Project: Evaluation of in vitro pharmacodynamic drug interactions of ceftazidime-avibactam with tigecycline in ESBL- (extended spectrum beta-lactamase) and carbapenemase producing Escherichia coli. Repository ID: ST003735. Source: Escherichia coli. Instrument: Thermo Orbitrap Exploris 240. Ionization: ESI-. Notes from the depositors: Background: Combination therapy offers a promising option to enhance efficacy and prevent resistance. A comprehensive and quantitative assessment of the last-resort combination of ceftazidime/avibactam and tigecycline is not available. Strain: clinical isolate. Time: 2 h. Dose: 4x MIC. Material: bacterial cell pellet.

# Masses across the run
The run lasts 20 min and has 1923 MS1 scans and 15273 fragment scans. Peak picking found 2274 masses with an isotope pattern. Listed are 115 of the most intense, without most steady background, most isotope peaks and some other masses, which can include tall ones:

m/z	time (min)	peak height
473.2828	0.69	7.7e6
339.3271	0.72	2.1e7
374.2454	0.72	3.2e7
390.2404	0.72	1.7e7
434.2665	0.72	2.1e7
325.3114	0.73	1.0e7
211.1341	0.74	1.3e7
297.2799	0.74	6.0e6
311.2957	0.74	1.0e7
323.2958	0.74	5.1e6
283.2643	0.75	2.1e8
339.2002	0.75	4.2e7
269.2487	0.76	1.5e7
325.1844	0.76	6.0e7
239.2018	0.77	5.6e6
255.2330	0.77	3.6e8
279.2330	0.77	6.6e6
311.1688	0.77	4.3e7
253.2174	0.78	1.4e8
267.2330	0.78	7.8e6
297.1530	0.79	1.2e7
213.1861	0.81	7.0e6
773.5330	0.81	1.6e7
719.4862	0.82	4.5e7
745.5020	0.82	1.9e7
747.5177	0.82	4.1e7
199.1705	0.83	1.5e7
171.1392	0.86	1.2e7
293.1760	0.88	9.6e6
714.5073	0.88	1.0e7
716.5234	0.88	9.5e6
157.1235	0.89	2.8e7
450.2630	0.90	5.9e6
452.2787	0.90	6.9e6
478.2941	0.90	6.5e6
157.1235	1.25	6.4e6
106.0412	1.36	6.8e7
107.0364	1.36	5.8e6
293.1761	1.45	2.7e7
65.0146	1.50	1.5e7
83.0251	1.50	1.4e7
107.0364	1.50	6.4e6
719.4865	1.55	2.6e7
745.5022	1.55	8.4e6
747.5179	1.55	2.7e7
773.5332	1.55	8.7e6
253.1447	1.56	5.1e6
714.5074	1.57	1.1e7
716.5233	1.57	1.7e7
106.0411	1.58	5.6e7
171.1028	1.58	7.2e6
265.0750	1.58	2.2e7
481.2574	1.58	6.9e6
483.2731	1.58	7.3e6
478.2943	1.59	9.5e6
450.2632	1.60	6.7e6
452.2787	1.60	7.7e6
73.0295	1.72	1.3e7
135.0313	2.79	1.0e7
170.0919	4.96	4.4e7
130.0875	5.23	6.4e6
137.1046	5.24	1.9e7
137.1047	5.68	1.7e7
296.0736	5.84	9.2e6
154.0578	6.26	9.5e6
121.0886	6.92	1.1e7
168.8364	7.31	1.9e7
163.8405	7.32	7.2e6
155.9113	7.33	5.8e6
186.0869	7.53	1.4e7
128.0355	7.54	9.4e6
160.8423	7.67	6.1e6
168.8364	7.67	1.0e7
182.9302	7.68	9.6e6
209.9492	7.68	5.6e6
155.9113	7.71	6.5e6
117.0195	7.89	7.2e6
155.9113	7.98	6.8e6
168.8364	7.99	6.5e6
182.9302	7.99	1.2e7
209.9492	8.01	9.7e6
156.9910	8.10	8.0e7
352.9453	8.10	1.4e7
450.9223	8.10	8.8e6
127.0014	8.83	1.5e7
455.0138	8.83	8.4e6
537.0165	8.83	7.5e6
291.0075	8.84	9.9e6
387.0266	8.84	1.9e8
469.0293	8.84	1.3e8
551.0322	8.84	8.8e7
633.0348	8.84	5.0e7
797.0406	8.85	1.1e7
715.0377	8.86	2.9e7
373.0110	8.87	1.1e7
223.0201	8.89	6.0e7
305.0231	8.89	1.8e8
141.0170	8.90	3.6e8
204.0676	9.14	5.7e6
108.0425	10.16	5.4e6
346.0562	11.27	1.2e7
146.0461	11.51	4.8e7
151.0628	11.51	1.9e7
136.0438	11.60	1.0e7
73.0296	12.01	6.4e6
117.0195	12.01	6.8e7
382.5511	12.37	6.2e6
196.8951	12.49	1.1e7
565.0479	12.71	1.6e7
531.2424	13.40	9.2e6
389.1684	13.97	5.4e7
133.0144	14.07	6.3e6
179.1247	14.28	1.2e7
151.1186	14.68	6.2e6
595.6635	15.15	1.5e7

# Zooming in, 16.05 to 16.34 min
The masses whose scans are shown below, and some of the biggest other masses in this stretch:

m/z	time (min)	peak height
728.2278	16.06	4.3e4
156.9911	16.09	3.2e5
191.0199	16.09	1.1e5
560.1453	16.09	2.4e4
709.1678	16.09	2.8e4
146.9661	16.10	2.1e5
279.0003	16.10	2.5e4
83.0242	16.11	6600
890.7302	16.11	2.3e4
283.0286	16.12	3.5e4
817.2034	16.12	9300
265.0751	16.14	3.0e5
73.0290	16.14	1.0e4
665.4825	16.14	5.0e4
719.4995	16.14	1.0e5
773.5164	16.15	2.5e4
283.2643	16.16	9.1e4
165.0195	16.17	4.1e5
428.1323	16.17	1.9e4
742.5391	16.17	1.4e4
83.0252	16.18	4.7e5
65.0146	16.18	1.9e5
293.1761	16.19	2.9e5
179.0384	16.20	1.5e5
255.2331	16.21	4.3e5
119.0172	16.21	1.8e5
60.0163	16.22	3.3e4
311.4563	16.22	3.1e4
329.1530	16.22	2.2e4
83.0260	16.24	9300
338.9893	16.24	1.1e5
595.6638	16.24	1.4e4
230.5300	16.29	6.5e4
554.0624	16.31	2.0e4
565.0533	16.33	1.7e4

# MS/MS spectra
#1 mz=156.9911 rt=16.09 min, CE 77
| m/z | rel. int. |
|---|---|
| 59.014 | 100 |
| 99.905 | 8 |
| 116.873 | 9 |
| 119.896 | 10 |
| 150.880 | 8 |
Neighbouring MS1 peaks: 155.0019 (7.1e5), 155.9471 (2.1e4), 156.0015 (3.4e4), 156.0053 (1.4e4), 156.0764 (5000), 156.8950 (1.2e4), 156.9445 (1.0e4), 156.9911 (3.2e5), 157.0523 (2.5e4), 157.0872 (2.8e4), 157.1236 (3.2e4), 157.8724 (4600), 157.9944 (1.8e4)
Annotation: Precursor loses H3PO4 to 59.014.

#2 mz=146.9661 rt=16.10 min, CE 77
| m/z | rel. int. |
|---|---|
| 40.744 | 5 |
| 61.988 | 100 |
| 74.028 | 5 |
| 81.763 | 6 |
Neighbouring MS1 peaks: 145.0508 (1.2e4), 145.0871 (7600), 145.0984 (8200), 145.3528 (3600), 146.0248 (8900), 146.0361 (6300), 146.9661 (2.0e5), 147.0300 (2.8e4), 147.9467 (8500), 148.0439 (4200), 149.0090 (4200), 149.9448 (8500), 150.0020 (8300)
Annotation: Reads as inorganic or metal-containing ion. A better scan would help confirm this. Confidence 0.78.

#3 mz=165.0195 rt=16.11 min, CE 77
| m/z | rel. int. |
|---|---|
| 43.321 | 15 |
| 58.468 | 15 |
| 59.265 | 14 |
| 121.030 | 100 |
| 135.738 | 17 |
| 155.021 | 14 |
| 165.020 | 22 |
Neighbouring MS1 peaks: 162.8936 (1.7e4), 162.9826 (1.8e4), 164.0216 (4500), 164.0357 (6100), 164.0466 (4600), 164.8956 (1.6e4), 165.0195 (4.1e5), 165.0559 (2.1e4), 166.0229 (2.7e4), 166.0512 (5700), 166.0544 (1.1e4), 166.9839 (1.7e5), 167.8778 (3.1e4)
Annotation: Likely formula C8H6O4 ([M-H]-, ion C8H5O4-). A better scan would help confirm this. Confidence 0.85.
Annotated peaks: m/z 165.020 C8H5O4- precursor | m/z 121.030 C7H5O2- loss of CO2

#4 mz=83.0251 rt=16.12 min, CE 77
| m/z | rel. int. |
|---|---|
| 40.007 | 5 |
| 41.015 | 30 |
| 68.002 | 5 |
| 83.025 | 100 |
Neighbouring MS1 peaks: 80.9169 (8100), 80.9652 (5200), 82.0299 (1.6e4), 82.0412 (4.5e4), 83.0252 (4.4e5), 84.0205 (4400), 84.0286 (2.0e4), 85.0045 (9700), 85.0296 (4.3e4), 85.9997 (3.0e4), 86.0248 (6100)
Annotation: Likely formula C3H4N2O ([M-H]-, ion C3H3N2O-). Confidence 0.99.
Ranked candidates for C3H4N2O [M-H]-: N-cyanoacetamide, CC(=O)NC#N: 0.43 | none of these: 0.57
Annotated peaks: m/z 83.025 C3H3N2O- precursor | m/z 68.002 C2N2O-•

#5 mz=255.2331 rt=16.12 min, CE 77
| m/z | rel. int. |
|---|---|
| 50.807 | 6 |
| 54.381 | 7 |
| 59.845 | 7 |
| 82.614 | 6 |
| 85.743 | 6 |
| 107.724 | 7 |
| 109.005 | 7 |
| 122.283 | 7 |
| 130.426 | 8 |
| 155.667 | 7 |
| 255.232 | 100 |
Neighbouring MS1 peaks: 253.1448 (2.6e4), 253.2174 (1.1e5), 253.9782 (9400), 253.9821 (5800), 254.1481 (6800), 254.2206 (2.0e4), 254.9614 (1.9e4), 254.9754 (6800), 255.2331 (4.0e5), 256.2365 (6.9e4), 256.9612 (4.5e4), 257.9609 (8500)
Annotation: Best ion formula, uncertain: C16H31O2-. A better scan would help confirm this.

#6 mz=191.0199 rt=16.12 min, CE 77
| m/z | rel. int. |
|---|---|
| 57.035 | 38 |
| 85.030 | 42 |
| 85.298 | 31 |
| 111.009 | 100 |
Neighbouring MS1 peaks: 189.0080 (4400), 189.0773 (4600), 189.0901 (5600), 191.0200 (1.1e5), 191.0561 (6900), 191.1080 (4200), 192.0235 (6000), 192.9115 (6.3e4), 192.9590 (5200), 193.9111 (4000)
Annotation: [M-H]- of C6H8O7; a weak lead is Citric acid, O=C(O)CC(O)(CC(=O)O)C(=O)O or something close to it. Confidence 0.52.
Ranked candidates for C6H8O7 [M-H]-: Citric acid, O=C(O)CC(O)(CC(=O)O)C(=O)O: 0.41 | Glucaro-1,4-lactone, O=C1OC(C(O)C(=O)O)C(O)C1O: 0.10 | Isocitric acid, O=C(O)CC(C(=O)O)C(O)C(=O)O: 0.04 | none of these: 0.45
Annotated peaks: m/z 111.009 C5H3O3- loss of CH4O4 | m/z 85.030 C4H5O2- loss of C2H2O5 | m/z 57.035 C3H5O- loss of C3H2O6

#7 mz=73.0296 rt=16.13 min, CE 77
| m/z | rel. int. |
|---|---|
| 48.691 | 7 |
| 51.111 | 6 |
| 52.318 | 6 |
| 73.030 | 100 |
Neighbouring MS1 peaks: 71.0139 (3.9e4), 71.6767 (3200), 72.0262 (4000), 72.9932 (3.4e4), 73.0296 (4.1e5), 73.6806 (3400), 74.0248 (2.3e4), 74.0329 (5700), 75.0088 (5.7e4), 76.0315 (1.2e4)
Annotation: Best ion formula, uncertain: C3H5O2-. A better scan would help confirm this.

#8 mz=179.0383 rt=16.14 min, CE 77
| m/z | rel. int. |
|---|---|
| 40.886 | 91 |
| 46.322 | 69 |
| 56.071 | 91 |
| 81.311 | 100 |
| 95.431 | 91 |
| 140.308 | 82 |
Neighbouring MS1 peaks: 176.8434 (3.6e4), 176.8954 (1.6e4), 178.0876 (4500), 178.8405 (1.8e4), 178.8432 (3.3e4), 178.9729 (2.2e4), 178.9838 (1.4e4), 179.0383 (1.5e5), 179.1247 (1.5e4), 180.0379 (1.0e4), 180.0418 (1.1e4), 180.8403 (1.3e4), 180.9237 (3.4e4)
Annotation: Best ion formula, uncertain: C6H11O4S-. A better scan would help confirm this. Some main peaks are unassigned, so the spectrum may be mixed.

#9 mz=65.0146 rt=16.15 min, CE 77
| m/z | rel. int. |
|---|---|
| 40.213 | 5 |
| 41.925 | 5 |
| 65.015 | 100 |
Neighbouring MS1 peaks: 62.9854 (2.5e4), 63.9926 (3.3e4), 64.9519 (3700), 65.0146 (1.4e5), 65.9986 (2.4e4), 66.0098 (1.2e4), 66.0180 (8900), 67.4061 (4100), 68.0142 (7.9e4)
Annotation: The ion is C3HN2-. A better scan would help confirm this.

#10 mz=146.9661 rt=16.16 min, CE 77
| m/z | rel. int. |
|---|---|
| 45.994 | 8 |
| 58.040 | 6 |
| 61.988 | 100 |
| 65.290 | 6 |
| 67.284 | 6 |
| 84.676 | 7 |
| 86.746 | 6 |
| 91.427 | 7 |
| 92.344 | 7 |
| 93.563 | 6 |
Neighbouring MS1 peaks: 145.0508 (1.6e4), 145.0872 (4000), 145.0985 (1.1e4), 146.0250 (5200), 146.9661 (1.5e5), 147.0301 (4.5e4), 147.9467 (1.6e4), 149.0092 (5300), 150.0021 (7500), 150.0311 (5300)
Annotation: Reads as inorganic or metal-containing ion. A better scan would help confirm this. Confidence 0.78.

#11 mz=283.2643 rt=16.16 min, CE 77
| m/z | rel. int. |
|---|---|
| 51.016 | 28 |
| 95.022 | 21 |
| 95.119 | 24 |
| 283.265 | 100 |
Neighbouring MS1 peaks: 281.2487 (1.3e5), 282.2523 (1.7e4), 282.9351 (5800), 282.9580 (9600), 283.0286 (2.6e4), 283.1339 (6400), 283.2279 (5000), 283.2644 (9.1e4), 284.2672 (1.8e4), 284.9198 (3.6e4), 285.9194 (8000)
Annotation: The ion is C18H35O2-.

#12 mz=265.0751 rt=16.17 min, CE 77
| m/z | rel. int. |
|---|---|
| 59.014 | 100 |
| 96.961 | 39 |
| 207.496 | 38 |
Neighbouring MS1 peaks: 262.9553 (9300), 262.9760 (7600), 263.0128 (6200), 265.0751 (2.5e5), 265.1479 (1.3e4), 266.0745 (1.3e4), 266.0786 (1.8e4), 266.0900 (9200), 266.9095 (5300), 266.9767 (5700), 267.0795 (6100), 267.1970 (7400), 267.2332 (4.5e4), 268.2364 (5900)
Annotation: The ion is C10H17O6S-. A better scan would help confirm this. Confidence 0.91.
Annotated peaks: m/z 96.961 HO4S- loss of C10H16O2 | m/z 59.014 C2H3O2-

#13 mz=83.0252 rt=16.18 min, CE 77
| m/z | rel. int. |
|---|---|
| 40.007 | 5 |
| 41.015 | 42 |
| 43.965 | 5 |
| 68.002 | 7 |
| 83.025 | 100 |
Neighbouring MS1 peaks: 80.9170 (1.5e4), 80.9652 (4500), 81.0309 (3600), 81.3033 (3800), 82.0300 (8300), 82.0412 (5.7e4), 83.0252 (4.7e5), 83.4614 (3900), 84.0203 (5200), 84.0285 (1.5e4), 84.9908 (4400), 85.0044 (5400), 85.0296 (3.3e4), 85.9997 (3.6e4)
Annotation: Likely formula C3H4N2O ([M-H]-, ion C3H3N2O-). Confidence 0.99.
Ranked candidates for C3H4N2O [M-H]-: N-cyanoacetamide, CC(=O)NC#N: 0.43 | none of these: 0.57
Annotated peaks: m/z 83.025 C3H3N2O- precursor | m/z 68.002 C2N2O-•

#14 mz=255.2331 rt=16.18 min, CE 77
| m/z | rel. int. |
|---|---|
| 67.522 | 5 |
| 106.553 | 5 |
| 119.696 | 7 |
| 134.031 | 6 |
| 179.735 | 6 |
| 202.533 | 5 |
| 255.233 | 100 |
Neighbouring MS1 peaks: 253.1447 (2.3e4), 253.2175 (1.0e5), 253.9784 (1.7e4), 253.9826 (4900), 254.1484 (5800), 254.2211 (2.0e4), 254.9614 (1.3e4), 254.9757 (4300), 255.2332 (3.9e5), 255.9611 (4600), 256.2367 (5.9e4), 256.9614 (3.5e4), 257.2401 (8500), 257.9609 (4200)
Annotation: Best ion formula, uncertain: C16H31O2-. A better scan would help confirm this.

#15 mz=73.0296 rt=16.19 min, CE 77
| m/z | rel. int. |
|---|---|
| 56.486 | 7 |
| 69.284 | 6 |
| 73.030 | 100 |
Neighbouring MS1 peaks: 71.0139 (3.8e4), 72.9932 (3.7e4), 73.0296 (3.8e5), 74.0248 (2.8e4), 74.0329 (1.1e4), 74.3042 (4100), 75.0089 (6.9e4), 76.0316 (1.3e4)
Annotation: The ion is C3H5O2-. A better scan would help confirm this.

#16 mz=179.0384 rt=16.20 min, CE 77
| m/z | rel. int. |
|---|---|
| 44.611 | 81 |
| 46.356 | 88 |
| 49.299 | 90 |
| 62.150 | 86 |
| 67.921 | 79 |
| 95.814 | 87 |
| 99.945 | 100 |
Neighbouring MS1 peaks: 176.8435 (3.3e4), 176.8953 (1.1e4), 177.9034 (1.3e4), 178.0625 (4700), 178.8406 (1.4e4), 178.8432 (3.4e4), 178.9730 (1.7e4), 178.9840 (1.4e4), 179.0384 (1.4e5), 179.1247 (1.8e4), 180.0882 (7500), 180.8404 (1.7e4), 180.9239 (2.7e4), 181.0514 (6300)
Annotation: Best ion formula, uncertain: C6H11O4S-. A better scan would help confirm this. Some main peaks are unassigned, so the spectrum may be mixed.

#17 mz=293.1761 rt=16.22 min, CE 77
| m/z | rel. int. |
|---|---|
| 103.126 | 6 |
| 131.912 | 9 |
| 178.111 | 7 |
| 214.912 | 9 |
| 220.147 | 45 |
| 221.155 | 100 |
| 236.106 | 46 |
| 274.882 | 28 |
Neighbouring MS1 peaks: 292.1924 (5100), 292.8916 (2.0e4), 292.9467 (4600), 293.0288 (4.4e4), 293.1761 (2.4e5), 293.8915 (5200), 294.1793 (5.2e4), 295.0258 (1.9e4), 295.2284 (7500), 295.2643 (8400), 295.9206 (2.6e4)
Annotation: Candidate ion formulas, none certain: C17H25O4-, score 0.86.

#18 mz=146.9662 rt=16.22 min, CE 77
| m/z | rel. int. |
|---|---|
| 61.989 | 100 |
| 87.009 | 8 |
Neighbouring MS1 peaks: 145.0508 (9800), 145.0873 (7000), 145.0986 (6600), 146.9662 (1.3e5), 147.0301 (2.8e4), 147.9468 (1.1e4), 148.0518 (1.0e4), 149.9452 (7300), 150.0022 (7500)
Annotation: Reads as inorganic or metal-containing ion. A better scan would help confirm this. Confidence 0.78.

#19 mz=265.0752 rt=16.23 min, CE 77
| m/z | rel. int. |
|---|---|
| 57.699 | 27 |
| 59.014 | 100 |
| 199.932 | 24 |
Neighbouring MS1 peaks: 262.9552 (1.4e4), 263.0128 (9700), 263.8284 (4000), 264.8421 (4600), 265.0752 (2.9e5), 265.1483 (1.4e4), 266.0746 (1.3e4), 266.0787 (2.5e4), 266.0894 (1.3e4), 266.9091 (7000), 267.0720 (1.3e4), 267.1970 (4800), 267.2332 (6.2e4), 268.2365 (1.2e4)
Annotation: The ion is C10H17O6S-. A better scan would help confirm this. Confidence 0.94.
Annotated peaks: m/z 59.014 C2H3O2-

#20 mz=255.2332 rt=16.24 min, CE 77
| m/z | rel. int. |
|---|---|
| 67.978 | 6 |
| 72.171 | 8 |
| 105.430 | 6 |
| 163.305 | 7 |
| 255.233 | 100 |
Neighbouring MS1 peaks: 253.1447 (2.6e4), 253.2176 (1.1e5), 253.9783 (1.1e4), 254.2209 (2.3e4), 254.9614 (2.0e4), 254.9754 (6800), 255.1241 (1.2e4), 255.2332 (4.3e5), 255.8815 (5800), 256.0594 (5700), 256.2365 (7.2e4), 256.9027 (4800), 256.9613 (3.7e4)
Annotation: The ion is C16H31O2-. A better scan would help confirm this.

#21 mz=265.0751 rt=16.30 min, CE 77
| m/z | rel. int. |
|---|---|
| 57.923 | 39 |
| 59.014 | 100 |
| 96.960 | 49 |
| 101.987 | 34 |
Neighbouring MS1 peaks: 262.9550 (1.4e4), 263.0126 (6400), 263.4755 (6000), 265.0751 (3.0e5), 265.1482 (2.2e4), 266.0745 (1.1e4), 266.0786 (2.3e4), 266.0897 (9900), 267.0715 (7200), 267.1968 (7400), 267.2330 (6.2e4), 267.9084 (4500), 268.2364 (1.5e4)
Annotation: Best ion formula, uncertain: C10H17O6S-. Confidence 0.73.
Annotated peaks: m/z 96.960 HO4S- loss of C10H16O2 | m/z 59.014 C2H3O2-

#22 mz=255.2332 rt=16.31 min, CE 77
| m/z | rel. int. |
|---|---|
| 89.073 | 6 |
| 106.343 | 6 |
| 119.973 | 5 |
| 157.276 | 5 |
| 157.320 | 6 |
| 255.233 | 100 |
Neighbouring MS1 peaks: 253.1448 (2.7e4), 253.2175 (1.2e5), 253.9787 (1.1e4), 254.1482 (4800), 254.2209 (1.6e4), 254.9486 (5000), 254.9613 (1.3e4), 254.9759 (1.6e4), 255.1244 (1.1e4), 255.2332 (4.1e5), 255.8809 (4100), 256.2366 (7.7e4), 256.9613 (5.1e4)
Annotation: Best ion formula, uncertain: C16H31O2-. A better scan would help confirm this.

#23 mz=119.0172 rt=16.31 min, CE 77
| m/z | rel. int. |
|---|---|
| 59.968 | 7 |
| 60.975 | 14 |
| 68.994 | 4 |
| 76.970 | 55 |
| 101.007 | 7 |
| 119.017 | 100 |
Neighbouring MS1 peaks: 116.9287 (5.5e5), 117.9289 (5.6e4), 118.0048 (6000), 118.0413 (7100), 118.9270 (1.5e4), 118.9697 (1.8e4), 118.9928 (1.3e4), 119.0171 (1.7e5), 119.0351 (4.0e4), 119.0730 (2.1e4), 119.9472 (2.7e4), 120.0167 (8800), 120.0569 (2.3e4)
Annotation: Best ion formula, uncertain: C4H7O2S-. Confidence 0.51. Class: Sulfonyls.
Annotated peaks: m/z 119.017 C4H7O2S- precursor | m/z 101.007 C4H5OS- loss of H2O | m/z 76.970 CHO2S- loss of C3H6 | m/z 60.975 CHOS- loss of C3H6O

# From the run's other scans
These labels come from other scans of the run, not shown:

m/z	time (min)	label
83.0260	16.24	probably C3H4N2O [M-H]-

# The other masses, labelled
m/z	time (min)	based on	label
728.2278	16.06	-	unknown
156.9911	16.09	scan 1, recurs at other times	unknown (perhaps background, or a peak's tail)
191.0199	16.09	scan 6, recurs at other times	tentatively Citric acid or an isomer, C6H8O7 [M-H]- (perhaps background, or a peak's tail)
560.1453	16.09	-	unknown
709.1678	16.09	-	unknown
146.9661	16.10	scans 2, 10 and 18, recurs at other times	probably an inorganic or metal-containing ion (perhaps background, or a peak's tail)
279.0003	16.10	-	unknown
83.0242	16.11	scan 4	probably C3H4N2O [M-H]-
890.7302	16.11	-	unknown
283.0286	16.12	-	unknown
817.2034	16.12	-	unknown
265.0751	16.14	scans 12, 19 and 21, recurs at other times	probably C10H17O6S- (perhaps background, or a peak's tail)
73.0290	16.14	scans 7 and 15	tentatively C3H5O2-
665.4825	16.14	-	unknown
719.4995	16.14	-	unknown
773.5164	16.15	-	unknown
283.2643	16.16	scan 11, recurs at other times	probably C18H35O2- (perhaps background, or a peak's tail)
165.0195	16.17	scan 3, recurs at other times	probably C8H6O4 [M-H]- (perhaps background, or a peak's tail)
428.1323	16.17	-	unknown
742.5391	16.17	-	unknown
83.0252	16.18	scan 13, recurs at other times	probably C3H4N2O [M-H]- (perhaps background, or a peak's tail)
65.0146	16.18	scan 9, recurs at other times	probably C3HN2- (perhaps background, or a peak's tail)
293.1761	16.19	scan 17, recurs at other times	unknown (perhaps background, or a peak's tail)
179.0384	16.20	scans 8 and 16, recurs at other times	tentatively C6H11O4S- (the spectrum may be mixed) (perhaps background, or a peak's tail)
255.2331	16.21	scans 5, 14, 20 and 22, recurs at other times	tentatively C16H31O2- (perhaps background, or a peak's tail)
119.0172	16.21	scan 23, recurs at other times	tentatively C4H7O2S- (perhaps background, or a peak's tail)
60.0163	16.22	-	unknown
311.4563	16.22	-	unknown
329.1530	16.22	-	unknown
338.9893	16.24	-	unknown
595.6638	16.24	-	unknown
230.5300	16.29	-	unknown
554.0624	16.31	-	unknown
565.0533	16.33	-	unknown